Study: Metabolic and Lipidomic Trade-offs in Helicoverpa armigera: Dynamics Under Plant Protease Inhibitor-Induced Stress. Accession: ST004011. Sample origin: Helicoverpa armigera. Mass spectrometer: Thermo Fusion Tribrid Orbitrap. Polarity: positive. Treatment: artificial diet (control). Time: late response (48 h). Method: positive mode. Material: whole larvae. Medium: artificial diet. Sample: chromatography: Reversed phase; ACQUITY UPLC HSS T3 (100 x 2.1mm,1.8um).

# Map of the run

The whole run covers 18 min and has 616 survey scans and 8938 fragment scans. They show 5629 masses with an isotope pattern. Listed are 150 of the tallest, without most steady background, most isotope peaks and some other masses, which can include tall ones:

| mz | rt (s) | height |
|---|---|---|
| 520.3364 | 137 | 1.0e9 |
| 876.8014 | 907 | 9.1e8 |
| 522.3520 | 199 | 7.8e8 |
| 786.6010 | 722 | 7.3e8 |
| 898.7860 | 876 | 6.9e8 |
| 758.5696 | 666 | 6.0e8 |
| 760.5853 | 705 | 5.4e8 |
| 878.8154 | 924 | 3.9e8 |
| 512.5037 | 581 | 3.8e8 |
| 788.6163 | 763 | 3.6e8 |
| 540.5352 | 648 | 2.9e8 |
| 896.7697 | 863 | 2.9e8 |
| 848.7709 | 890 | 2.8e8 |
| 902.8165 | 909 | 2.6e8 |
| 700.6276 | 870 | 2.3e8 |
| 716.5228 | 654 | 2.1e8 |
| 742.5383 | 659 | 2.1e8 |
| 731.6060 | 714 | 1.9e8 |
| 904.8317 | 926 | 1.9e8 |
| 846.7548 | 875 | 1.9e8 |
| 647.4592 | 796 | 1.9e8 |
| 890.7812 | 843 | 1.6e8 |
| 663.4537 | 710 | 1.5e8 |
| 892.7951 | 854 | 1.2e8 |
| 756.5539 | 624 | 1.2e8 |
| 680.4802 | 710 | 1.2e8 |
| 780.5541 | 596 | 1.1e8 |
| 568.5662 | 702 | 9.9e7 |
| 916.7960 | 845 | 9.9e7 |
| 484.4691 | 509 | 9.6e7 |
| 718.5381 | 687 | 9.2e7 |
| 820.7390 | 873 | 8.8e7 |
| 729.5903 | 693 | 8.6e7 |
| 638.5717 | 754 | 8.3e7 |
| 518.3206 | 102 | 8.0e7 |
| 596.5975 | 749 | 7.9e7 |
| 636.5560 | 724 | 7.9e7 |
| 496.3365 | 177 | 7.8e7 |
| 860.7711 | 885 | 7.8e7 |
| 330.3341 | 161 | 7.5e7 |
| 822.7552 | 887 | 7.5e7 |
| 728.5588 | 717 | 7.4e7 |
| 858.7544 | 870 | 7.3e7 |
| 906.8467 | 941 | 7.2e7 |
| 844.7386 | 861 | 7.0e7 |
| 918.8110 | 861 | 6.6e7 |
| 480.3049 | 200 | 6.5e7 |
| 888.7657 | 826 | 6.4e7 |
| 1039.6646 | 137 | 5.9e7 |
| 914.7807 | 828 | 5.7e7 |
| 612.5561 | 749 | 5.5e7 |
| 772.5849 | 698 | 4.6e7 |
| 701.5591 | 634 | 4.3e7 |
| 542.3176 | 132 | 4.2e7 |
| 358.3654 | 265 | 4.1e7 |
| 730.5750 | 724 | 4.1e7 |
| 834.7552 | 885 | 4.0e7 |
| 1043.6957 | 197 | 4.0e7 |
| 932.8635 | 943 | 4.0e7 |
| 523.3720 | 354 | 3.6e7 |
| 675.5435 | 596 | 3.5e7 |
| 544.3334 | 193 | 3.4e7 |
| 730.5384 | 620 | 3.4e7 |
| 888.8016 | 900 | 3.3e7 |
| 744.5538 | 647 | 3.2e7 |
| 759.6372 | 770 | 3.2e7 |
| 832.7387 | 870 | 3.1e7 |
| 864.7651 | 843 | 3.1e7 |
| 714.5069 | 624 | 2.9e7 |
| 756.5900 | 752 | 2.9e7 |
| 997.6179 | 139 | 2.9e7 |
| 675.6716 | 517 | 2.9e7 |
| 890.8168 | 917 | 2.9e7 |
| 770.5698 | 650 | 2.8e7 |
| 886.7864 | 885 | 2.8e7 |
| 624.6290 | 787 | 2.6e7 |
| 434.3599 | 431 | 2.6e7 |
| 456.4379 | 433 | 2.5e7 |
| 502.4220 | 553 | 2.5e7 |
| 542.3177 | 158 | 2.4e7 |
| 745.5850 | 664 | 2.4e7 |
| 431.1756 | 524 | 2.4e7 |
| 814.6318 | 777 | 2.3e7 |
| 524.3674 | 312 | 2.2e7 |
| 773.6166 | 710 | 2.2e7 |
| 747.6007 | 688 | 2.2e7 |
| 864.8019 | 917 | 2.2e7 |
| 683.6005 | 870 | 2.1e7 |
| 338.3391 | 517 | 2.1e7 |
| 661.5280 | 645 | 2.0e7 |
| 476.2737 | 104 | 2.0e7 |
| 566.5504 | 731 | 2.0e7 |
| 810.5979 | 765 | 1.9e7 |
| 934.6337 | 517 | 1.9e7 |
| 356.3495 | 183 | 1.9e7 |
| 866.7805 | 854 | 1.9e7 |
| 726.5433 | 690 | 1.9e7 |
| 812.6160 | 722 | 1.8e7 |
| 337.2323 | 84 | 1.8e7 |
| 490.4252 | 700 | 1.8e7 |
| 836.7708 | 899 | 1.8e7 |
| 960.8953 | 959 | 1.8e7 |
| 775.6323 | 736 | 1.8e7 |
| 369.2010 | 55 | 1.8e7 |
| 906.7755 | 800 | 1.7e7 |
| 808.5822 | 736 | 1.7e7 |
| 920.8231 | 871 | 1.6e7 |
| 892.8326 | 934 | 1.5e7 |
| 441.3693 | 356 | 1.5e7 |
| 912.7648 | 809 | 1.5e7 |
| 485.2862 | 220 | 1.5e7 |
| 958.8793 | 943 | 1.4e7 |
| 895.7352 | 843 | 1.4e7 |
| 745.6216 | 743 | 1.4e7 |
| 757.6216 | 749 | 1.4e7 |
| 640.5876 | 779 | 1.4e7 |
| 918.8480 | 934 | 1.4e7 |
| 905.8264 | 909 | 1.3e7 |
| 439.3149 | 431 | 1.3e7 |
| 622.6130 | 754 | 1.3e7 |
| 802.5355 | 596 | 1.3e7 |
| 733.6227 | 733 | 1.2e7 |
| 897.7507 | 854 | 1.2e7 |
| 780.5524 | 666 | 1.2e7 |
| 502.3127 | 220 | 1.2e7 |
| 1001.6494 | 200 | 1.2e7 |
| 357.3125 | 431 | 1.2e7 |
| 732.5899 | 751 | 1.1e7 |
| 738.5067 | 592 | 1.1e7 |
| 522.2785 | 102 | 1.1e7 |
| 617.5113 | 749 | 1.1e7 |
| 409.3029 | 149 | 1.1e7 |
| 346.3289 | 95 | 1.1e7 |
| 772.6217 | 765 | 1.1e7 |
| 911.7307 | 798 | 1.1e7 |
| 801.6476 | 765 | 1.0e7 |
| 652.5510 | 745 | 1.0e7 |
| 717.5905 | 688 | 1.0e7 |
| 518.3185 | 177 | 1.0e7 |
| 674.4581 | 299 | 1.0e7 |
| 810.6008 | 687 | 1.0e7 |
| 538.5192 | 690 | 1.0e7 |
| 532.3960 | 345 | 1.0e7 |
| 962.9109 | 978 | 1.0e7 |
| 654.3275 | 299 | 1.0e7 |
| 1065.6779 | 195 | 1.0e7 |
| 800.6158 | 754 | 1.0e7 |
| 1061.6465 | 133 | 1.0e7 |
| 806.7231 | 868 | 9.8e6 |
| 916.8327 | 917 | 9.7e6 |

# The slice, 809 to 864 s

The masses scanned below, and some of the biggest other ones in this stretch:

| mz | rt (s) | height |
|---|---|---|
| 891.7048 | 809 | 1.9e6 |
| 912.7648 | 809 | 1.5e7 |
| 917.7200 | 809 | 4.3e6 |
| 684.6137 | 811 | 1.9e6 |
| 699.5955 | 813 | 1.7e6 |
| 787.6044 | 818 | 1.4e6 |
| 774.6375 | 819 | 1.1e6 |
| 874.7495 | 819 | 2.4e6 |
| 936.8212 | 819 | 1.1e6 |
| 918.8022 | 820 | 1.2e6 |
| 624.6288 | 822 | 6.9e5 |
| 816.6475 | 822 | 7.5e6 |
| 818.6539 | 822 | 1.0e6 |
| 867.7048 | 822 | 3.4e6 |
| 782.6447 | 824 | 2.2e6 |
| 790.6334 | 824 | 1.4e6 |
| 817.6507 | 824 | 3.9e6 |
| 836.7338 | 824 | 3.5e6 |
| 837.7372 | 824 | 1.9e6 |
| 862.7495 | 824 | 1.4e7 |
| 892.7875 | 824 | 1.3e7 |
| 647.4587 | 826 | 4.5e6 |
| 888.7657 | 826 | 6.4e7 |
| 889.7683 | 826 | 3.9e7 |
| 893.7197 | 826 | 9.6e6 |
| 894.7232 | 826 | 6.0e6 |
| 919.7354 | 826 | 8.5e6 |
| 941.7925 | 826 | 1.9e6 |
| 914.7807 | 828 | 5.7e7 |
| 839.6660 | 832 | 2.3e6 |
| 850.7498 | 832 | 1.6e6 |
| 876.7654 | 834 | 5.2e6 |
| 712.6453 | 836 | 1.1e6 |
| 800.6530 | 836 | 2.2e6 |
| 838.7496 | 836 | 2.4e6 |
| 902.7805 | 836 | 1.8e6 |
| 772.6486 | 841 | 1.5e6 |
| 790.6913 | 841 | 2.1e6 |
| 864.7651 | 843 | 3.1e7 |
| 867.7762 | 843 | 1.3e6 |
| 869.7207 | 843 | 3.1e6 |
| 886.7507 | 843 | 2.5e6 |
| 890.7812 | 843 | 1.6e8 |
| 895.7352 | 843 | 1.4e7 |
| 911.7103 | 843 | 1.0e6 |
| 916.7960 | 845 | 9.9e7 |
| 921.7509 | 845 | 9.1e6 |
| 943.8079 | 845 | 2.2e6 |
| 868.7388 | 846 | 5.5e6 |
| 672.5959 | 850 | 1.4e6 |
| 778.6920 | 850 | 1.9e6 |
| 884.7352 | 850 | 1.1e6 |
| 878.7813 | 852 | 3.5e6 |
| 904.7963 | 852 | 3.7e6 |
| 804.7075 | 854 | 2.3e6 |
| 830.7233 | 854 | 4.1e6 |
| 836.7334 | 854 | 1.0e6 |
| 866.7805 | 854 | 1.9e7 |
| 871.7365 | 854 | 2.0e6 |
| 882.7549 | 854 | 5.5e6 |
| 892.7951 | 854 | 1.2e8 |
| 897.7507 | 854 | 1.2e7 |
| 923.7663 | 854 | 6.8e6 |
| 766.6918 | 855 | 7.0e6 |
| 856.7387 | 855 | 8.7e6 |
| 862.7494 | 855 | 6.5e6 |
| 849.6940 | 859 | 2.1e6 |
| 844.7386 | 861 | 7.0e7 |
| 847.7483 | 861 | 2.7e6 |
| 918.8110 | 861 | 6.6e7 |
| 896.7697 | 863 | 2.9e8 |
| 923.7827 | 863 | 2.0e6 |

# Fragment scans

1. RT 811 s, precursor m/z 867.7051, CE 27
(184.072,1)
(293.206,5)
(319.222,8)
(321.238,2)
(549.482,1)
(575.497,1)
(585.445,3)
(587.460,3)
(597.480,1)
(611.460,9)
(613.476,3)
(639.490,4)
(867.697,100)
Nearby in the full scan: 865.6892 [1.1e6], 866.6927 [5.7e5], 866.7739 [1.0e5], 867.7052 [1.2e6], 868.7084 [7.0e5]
Best ion formula, uncertain: C53H96NaO7+.
Peak assignments:
  m/z 293.206 C16H30NaO3+
  m/z 319.222 C18H32NaO3+
  m/z 321.238 C18H34NaO3+
  m/z 611.460 C37H64NaO5+
  m/z 639.490 C39H68NaO5+
  m/z 867.697 C53H96NaO7+ precursor

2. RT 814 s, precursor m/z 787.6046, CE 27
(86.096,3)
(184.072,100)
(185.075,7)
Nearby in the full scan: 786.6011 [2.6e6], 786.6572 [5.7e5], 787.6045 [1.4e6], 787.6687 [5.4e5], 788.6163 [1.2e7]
Composition C44H85NO8P+; not identified further. What was isolated is the M+1 isotope of that ion.

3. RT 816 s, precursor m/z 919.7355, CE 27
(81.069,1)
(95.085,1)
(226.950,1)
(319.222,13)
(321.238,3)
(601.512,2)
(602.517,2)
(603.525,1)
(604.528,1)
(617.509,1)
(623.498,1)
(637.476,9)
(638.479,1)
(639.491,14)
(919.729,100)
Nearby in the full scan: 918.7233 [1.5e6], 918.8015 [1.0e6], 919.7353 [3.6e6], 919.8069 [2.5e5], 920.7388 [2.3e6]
Best ion formula, uncertain: C57H100NaO7+.
Peak assignments:
  m/z 81.069 C6H9+
  m/z 95.085 C7H11+
  m/z 603.525 C37H72NaO4+
  m/z 919.729 C57H100NaO7+ precursor

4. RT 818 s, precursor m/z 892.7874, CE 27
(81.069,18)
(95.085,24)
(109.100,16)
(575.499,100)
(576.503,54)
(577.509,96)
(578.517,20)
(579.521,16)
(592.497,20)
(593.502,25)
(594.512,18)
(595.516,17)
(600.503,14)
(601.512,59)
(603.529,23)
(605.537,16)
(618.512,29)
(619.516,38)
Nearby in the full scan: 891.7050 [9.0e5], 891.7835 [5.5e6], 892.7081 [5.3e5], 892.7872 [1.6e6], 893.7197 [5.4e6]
Composition C55H104NO7+; not identified further. What was isolated is the M+2 isotope of that ion.

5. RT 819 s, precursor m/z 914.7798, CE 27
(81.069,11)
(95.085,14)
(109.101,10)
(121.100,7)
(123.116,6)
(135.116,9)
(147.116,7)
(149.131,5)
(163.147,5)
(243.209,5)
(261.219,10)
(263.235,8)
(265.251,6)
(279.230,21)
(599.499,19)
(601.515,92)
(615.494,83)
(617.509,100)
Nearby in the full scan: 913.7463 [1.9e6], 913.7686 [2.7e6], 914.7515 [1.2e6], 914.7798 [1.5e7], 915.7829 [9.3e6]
Best ion formula, uncertain: C57H104NO7+.
Peak assignments:
  m/z 81.069 C6H9+
  m/z 95.085 C7H11+
  m/z 109.101 C8H13+
  m/z 121.100 C9H13+
  m/z 123.116 C9H15+
  m/z 135.116 C10H15+
  m/z 147.116 C11H15+
  m/z 149.131 C11H17+
  m/z 163.147 C12H19+
  m/z 243.209 C18H27+
  m/z 261.219 C18H29O+
  m/z 263.235 C18H31O+
  m/z 265.251 C18H33O+
  m/z 279.230 C18H31O2+
  m/z 599.499 C39H67O4+
  m/z 601.515 C39H69O4+
  m/z 615.494 C39H67O5+
  m/z 617.509 C39H69O5+

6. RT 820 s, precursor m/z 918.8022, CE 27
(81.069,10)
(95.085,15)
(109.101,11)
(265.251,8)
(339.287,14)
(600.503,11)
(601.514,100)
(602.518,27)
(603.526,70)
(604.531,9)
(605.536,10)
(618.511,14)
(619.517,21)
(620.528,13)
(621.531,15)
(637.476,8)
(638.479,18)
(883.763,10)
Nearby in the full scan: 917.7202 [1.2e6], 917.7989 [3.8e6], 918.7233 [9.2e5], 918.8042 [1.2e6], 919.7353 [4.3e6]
Composition C57H106NO7+; not identified further. Class: Glycerolipids. What was isolated is the M+2 isotope of that ion.

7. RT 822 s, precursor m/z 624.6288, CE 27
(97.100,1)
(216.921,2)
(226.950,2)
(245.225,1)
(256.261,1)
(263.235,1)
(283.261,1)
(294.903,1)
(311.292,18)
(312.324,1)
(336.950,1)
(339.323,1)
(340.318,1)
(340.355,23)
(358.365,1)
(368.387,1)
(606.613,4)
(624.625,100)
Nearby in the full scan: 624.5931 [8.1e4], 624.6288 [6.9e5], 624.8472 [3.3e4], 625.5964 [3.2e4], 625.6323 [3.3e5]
C40H82NO3+; most likely C40H81NO3 as [M+H]+. No structure assigned.
Peak assignments:
  m/z 245.225 C18H29+
  m/z 256.261 C16H34NO+
  m/z 263.235 C18H31O+
  m/z 311.292 C20H39O2+
  m/z 340.355 C22H46NO+
  m/z 606.613 C40H80NO2+ (H2O lost)
  m/z 624.625 C40H82NO3+ precursor

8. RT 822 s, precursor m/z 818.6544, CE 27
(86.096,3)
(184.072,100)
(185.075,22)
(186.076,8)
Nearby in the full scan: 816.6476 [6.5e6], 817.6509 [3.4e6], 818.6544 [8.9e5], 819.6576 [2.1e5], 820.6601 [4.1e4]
Lipid PC 38:1 (C46H90NO8P, [M+H]+); chains and positions are not fixed. What was isolated is the M+2 isotope of that ion.

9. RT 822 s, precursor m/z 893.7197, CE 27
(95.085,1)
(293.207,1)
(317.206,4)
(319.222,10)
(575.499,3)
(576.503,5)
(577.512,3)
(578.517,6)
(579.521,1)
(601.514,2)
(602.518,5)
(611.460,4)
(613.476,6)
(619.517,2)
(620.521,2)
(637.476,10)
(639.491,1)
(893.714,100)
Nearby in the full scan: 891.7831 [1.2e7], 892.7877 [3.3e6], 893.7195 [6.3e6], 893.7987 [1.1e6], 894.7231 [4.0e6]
Best ion formula, uncertain: C55H98NaO7+.
Peak assignments:
  m/z 95.085 C7H11+
  m/z 293.207 C16H30NaO3+
  m/z 317.206 C18H30NaO3+
  m/z 319.222 C18H32NaO3+
  m/z 637.476 C39H66NaO5+
  m/z 893.714 C55H98NaO7+ precursor

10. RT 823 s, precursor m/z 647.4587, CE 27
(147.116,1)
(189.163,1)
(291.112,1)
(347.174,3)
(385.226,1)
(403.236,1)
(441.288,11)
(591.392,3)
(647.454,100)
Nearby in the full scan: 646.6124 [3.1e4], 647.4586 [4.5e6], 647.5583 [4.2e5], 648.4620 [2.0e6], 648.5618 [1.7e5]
Losses from the precursor: C4H8 to 591.392. Small ions: 147.116 C11H15+. Formula candidates: C42H64O3P+ 0.34. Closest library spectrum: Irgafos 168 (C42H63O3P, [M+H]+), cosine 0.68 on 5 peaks; too weak to name it.

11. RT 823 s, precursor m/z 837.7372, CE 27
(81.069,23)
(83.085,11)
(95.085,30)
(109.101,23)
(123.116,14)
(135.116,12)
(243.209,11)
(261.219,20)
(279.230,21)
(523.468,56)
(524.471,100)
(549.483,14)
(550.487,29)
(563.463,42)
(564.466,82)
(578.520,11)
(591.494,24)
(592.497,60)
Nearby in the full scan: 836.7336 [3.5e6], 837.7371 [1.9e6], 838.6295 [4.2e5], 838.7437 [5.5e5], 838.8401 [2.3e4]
Composition C51H98NO7+; not identified further. Class: Glycerolipids. What was isolated is the M+1 isotope of that ion.

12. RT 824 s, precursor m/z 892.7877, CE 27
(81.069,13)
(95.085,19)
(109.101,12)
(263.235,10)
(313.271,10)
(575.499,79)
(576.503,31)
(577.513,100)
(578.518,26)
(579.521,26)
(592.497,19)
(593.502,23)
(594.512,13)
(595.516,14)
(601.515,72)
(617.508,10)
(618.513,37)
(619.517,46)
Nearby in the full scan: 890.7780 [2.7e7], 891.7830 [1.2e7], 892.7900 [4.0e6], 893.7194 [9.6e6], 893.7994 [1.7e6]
Composition C55H104NO7+; not identified further. Class: Glycerolipids. What was isolated is the M+2 isotope of that ion.

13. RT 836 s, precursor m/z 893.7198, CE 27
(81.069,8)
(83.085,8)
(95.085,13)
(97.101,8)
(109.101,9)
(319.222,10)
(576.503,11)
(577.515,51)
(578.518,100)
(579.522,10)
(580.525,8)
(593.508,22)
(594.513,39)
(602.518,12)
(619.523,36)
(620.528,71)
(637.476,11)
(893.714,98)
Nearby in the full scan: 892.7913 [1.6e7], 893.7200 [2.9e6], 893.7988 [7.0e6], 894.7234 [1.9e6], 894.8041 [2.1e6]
Best ion formula, uncertain: C55H98NaO7+. The spectrum may be mixed.
Peak assignments:
  m/z 81.069 C6H9+
  m/z 83.085 C6H11+
  m/z 95.085 C7H11+
  m/z 97.101 C7H13+
  m/z 109.101 C8H13+
  m/z 637.476 C39H66NaO5+
  m/z 893.714 C55H98NaO7+ precursor

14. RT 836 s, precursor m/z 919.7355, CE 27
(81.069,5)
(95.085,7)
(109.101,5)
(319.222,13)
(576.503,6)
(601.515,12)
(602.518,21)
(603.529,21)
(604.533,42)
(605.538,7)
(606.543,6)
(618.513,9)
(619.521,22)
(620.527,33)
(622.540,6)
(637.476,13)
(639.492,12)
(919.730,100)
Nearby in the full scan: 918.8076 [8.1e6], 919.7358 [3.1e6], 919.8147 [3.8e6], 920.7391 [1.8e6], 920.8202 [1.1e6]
Best ion formula, uncertain: C57H100NaO7+. The spectrum may be mixed.
Peak assignments:
  m/z 81.069 C6H9+
  m/z 95.085 C7H11+
  m/z 109.101 C8H13+
  m/z 319.222 C18H32NaO3+
  m/z 919.730 C57H100NaO7+ precursor

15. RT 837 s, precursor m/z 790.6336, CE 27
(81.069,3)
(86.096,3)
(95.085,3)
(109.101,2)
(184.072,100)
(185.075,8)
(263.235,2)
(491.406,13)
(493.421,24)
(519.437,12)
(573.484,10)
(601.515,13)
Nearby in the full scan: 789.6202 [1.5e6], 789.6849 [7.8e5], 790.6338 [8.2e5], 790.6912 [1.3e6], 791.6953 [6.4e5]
Composition C44H89NO8P+; not identified further. Class: Glycerophospholipids.
Peak assignments:
  m/z 184.072 C5H15NO4P+
  m/z 493.421 C31H57O4+

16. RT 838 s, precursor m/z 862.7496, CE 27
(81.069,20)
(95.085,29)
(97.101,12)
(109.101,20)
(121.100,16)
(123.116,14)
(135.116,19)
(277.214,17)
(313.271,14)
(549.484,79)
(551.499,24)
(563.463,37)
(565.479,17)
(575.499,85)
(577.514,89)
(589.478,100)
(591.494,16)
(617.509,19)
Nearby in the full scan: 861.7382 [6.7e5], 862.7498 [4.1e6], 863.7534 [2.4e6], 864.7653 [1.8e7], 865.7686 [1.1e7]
Best ion formula, uncertain: C53H100NO7+.
Peak assignments:
  m/z 81.069 C6H9+
  m/z 95.085 C7H11+
  m/z 97.101 C7H13+
  m/z 109.101 C8H13+
  m/z 121.100 C9H13+
  m/z 123.116 C9H15+
  m/z 135.116 C10H15+
  m/z 277.214 C18H29O2+
  m/z 313.271 C19H37O3+
  m/z 549.484 C35H65O4+
  m/z 551.499 C35H67O4+
  m/z 563.463 C35H63O5+
  m/z 565.479 C35H65O5+
  m/z 575.499 C37H67O4+
  m/z 577.514 C37H69O4+
  m/z 589.478 C37H65O5+
  m/z 591.494 C37H67O5+
  m/z 617.509 C39H69O5+

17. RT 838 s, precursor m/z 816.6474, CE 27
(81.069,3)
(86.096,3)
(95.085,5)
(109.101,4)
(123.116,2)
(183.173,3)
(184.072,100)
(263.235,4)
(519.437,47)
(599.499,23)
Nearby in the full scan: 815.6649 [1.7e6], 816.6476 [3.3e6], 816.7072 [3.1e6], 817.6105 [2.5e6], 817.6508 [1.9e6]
C46H91NO8P+; most likely C46H90NO8P as [M+H]+. No structure assigned. A better scan would help confirm this. The spectrum may be mixed.
Peak assignments:
  m/z 95.085 C7H11+
  m/z 184.072 C5H15NO4P+
  m/z 263.235 C18H31O+
  m/z 519.437 C33H59O4+

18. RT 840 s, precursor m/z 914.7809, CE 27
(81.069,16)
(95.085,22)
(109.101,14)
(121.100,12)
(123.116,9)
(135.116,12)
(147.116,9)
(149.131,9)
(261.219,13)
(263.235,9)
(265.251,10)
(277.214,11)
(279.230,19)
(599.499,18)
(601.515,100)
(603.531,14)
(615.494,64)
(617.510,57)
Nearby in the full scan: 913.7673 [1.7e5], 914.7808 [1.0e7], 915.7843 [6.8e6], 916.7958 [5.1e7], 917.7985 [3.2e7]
Best ion formula, uncertain: C57H104NO7+.
Peak assignments:
  m/z 81.069 C6H9+
  m/z 95.085 C7H11+
  m/z 109.101 C8H13+
  m/z 121.100 C9H13+
  m/z 123.116 C9H15+
  m/z 135.116 C10H15+
  m/z 147.116 C11H15+
  m/z 149.131 C11H17+
  m/z 261.219 C18H29O+
  m/z 263.235 C18H31O+
  m/z 265.251 C18H33O+
  m/z 277.214 C18H29O2+
  m/z 279.230 C18H31O2+
  m/z 599.499 C39H67O4+
  m/z 601.515 C39H69O4+
  m/z 603.531 C39H71O4+
  m/z 615.494 C39H67O5+
  m/z 617.510 C39H69O5+

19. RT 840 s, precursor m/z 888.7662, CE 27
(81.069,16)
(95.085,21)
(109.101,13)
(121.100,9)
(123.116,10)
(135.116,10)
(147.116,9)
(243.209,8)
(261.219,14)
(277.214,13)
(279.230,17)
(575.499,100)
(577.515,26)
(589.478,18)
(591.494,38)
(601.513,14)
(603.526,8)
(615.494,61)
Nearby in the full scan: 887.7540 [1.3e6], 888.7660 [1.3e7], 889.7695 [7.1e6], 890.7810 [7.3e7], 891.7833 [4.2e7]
Best ion formula, uncertain: C55H102NO7+.
Peak assignments:
  m/z 81.069 C6H9+
  m/z 95.085 C7H11+
  m/z 109.101 C8H13+
  m/z 121.100 C9H13+
  m/z 123.116 C9H15+
  m/z 135.116 C10H15+
  m/z 147.116 C11H15+
  m/z 243.209 C18H27+
  m/z 261.219 C18H29O+
  m/z 277.214 C18H29O2+
  m/z 279.230 C18H31O2+
  m/z 575.499 C37H67O4+
  m/z 577.515 C37H69O4+
  m/z 589.478 C37H65O5+
  m/z 591.494 C37H67O5+
  m/z 601.513 C39H69O4+
  m/z 603.526 C39H71O4+
  m/z 615.494 C39H67O5+

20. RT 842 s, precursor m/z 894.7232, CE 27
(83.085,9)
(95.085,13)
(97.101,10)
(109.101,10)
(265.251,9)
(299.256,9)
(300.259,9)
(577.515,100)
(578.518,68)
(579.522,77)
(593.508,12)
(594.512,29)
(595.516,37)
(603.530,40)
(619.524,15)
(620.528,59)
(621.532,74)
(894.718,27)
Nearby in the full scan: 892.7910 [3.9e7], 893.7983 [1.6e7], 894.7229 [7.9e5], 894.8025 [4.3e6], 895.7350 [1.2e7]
Best ion formula, uncertain: C55H98NaO7+. The spectrum may be mixed.

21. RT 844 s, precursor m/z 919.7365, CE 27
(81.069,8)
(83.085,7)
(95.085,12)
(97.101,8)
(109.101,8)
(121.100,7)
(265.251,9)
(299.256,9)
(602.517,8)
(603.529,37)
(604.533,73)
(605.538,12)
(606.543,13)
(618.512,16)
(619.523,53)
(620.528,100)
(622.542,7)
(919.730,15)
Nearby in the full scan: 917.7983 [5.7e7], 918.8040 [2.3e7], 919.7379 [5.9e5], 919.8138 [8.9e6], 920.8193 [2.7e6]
Best ion formula, uncertain: C57H100NaO7+. The spectrum may be mixed.
Peak assignments:
  m/z 81.069 C6H9+
  m/z 83.085 C6H11+
  m/z 95.085 C7H11+
  m/z 97.101 C7H13+
  m/z 109.101 C8H13+
  m/z 121.100 C9H13+
  m/z 299.256 C18H35O3+
  m/z 919.730 C57H100NaO7+ precursor

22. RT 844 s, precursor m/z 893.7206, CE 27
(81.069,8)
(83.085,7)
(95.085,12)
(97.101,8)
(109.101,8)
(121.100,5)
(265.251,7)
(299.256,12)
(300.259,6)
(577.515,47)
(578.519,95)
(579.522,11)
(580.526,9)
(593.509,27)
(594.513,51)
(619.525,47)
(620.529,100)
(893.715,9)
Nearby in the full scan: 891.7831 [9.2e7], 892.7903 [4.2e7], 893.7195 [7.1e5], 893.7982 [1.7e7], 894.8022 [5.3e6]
Best ion formula, uncertain: C55H98NaO7+. The spectrum may be mixed.
Peak assignments:
  m/z 81.069 C6H9+
  m/z 83.085 C6H11+
  m/z 95.085 C7H11+
  m/z 97.101 C7H13+
  m/z 109.101 C8H13+
  m/z 121.100 C9H13+
  m/z 299.256 C18H35O3+
  m/z 893.715 C55H98NaO7+ precursor

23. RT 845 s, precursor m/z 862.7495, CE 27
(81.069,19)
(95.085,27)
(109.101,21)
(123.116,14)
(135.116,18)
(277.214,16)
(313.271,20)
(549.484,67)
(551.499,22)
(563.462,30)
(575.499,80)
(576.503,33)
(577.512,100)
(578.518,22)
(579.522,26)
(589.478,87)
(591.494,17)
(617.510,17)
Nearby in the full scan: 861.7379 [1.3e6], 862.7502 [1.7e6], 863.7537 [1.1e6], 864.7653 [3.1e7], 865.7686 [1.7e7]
Composition C53H100NO7+; not identified further.
Peak assignments:
  m/z 81.069 C6H9+
  m/z 95.085 C7H11+
  m/z 109.101 C8H13+
  m/z 123.116 C9H15+
  m/z 135.116 C10H15+
  m/z 277.214 C18H29O2+
  m/z 313.271 C19H37O3+
  m/z 549.484 C35H65O4+
  m/z 551.499 C35H67O4+
  m/z 563.462 C35H63O5+
  m/z 575.499 C37H67O4+
  m/z 577.512 C37H69O4+
  m/z 589.478 C37H65O5+
  m/z 591.494 C37H67O5+
  m/z 617.510 C39H69O5+

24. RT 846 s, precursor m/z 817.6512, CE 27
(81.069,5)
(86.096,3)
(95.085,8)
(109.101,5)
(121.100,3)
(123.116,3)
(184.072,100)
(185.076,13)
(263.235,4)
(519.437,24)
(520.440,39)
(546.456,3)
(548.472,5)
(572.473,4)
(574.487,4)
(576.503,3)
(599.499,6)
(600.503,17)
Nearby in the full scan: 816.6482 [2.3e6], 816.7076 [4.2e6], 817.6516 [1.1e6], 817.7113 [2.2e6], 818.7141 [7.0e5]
Likely the lipid PC 38:1 (C46H90NO8P, [M+H]+). What was isolated is the M+1 isotope of that ion. The spectrum may be mixed.

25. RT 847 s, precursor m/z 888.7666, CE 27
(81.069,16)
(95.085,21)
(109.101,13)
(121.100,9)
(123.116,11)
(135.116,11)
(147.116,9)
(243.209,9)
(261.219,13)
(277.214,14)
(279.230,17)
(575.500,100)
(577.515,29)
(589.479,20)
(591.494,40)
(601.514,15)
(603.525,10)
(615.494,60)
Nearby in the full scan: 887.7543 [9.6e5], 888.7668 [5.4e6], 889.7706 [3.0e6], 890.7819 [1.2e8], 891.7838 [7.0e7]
Best ion formula, uncertain: C55H102NO7+.
Peak assignments:
  m/z 81.069 C6H9+
  m/z 95.085 C7H11+
  m/z 109.101 C8H13+
  m/z 121.100 C9H13+
  m/z 123.116 C9H15+
  m/z 135.116 C10H15+
  m/z 147.116 C11H15+
  m/z 243.209 C18H27+
  m/z 261.219 C18H29O+
  m/z 277.214 C18H29O2+
  m/z 279.230 C18H31O2+
  m/z 575.500 C37H67O4+
  m/z 577.515 C37H69O4+
  m/z 589.479 C37H65O5+
  m/z 591.494 C37H67O5+
  m/z 601.514 C39H69O4+
  m/z 615.494 C39H67O5+

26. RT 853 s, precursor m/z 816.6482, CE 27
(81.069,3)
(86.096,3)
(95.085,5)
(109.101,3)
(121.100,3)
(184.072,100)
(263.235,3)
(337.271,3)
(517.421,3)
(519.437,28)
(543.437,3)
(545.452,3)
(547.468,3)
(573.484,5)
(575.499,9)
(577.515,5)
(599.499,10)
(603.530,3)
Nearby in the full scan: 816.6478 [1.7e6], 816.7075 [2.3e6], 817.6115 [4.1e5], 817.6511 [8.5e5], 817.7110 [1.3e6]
Lipid PC 38:1 (C46H90NO8P, [M+H]+); chains and positions are not fixed.
Peak assignments:
  m/z 95.085 C7H11+
  m/z 184.072 C5H15NO4P+
  m/z 519.437 C33H59O4+
  m/z 575.499 C37H67O4+
  m/z 577.515 C37H69O4+

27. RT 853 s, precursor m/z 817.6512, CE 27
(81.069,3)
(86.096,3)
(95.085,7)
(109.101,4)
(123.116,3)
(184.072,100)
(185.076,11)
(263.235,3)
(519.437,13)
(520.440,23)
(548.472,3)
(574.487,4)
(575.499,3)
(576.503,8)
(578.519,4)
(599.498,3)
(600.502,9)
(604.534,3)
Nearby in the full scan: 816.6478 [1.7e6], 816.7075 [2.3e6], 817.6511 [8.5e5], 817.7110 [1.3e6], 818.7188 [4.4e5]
Likely the lipid PC 38:1 (C46H90NO8P, [M+H]+). What was isolated is the M+1 isotope of that ion. The spectrum may be mixed.

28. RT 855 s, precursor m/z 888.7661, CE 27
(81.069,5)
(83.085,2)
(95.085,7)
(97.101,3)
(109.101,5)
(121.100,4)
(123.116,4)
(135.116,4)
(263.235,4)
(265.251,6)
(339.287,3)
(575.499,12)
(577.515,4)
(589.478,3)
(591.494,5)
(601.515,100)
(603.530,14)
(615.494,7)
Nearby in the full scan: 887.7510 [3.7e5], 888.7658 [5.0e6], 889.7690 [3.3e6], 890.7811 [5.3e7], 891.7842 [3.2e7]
C55H102NO7+; most likely C55H98O7 as [M+NH4]+. No structure assigned.
Peak assignments:
  m/z 81.069 C6H9+
  m/z 95.085 C7H11+
  m/z 109.101 C8H13+
  m/z 265.251 C18H33O+
  m/z 575.499 C37H67O4+
  m/z 591.494 C37H67O5+
  m/z 601.515 C39H69O4+
  m/z 603.530 C39H71O4+
  m/z 615.494 C39H67O5+

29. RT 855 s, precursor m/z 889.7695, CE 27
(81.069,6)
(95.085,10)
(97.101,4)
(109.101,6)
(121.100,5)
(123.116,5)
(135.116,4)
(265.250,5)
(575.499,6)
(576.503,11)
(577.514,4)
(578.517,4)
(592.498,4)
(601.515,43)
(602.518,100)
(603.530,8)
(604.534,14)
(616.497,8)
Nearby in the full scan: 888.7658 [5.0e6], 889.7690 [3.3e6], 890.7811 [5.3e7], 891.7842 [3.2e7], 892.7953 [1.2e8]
Best ion formula, uncertain: C55H102NO7+.

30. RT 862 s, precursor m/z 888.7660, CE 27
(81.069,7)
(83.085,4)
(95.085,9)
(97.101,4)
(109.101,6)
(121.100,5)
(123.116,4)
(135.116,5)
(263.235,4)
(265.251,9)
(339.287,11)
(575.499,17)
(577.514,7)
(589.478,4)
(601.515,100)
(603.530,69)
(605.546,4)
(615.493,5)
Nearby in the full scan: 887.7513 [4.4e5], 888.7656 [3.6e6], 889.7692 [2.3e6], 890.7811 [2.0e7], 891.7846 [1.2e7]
Composition C53H103NNaO7+; not identified further. Another ion of the same compound would help confirm this.
Peak assignments:
  m/z 81.069 C6H9+
  m/z 95.085 C7H11+
  m/z 109.101 C8H13+
  m/z 121.100 C9H13+
  m/z 123.116 C9H15+
  m/z 135.116 C10H15+
  m/z 589.478 C35H66NaO5+
  m/z 601.515 C37H70NaO4+
  m/z 615.493 C37H68NaO5+

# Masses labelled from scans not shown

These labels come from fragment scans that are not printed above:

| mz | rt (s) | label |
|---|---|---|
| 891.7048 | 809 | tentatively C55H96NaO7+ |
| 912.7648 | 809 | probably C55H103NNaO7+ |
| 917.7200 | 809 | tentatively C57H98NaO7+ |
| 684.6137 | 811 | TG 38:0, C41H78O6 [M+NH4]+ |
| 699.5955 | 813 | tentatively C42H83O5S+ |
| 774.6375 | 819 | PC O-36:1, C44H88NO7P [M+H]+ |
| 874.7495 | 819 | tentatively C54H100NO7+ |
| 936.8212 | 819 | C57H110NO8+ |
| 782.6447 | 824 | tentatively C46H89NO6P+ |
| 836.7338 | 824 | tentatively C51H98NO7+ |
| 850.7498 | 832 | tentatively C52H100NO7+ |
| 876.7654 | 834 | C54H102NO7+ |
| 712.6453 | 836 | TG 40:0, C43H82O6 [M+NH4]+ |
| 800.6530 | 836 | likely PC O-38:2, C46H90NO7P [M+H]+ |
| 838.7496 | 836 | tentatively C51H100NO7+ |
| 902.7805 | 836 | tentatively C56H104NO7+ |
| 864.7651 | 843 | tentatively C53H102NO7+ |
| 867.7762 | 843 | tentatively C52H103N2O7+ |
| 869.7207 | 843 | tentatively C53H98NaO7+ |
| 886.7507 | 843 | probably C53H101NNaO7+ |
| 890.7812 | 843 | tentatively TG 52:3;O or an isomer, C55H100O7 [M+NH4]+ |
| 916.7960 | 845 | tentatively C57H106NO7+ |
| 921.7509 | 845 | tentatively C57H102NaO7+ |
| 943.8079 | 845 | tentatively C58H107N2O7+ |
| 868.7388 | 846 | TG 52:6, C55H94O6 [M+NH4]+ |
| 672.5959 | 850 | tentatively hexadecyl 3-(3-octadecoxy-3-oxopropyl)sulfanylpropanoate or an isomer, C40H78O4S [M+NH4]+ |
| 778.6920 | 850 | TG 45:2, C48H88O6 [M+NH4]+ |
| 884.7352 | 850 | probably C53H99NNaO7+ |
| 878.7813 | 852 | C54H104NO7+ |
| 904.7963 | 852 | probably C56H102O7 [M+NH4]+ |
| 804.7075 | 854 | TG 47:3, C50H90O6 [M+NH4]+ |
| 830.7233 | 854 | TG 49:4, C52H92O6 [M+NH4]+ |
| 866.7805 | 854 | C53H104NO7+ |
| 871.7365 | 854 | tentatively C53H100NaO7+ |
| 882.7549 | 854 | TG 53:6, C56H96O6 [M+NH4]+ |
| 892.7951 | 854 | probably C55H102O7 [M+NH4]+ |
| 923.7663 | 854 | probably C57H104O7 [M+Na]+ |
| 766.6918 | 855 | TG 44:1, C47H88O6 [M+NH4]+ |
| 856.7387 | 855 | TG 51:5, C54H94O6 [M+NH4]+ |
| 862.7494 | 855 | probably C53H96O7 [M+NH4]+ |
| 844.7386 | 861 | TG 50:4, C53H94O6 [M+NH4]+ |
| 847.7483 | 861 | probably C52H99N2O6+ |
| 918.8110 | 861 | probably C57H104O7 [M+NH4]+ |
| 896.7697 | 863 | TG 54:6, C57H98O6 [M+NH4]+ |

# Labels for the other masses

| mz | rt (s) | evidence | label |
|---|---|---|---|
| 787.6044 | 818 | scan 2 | perhaps an isotope peak of C44H85NO8P+ |
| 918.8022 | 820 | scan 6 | perhaps an isotope peak of C57H106NO7+ |
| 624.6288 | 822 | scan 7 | probably C40H81NO3 [M+H]+ |
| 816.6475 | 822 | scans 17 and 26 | PC 38:1, C46H90NO8P [M+H]+ |
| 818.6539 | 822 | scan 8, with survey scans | probably an isotope peak of 816.6475 |
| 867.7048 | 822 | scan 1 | tentatively C53H96NaO7+ |
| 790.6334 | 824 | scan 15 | C44H89NO8P+ |
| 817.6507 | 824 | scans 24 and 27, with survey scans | probably an isotope peak of 816.6475 |
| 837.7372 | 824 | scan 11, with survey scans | probably an isotope peak of 836.7338 |
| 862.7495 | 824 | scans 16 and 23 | tentatively C53H100NO7+ |
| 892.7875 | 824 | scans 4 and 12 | perhaps an isotope peak of C55H104NO7+ |
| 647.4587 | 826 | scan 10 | no label |
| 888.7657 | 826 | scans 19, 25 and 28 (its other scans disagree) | probably C55H98O7 [M+NH4]+ |
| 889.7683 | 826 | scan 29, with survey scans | probably an isotope peak of 888.7657 |
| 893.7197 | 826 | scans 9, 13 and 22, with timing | probably [M+Na]+ of the molecule that gives 888.7657 (C55H98O7) |
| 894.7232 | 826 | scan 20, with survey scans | probably an isotope peak of 893.7197 |
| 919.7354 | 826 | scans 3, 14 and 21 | tentatively C57H100NaO7+ |
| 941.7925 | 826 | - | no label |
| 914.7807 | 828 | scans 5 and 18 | tentatively C57H104NO7+ |
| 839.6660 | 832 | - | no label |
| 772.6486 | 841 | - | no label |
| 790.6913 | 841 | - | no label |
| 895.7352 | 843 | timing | probably [M+Na]+ of the molecule that gives 890.7812 (tentatively TG 52:3;O or an isomer) |
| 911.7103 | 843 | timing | probably [M+K]+ of the molecule that gives 890.7812 (tentatively TG 52:3;O or an isomer) |
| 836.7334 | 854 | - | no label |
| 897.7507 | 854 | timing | probably [M+Na]+ of the molecule that gives 892.7951 (C55H102O7) |
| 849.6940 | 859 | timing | probably [M+Na]+ of the molecule that gives 844.7386 (TG 50:4) |
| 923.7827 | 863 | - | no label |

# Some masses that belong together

- At 826 s, 2 masses probably come from one molecule, C55H98O7: 888.7657 [M+NH4]+ and 893.7197 [M+Na]+.
- At 843 s, 3 masses probably come from one molecule, tentatively TG 52:3;O or an isomer (C55H100O7): 890.7812 [M+NH4]+, 895.7352 [M+Na]+ and 911.7103 [M+K]+.
- At 854 s, 2 masses probably come from one molecule, C55H102O7: 892.7951 [M+NH4]+ and 897.7507 [M+Na]+.
- At 861 s, 2 masses probably come from one molecule, TG 50:4 (C53H94O6): 844.7386 [M+NH4]+ and 849.6940 [M+Na]+.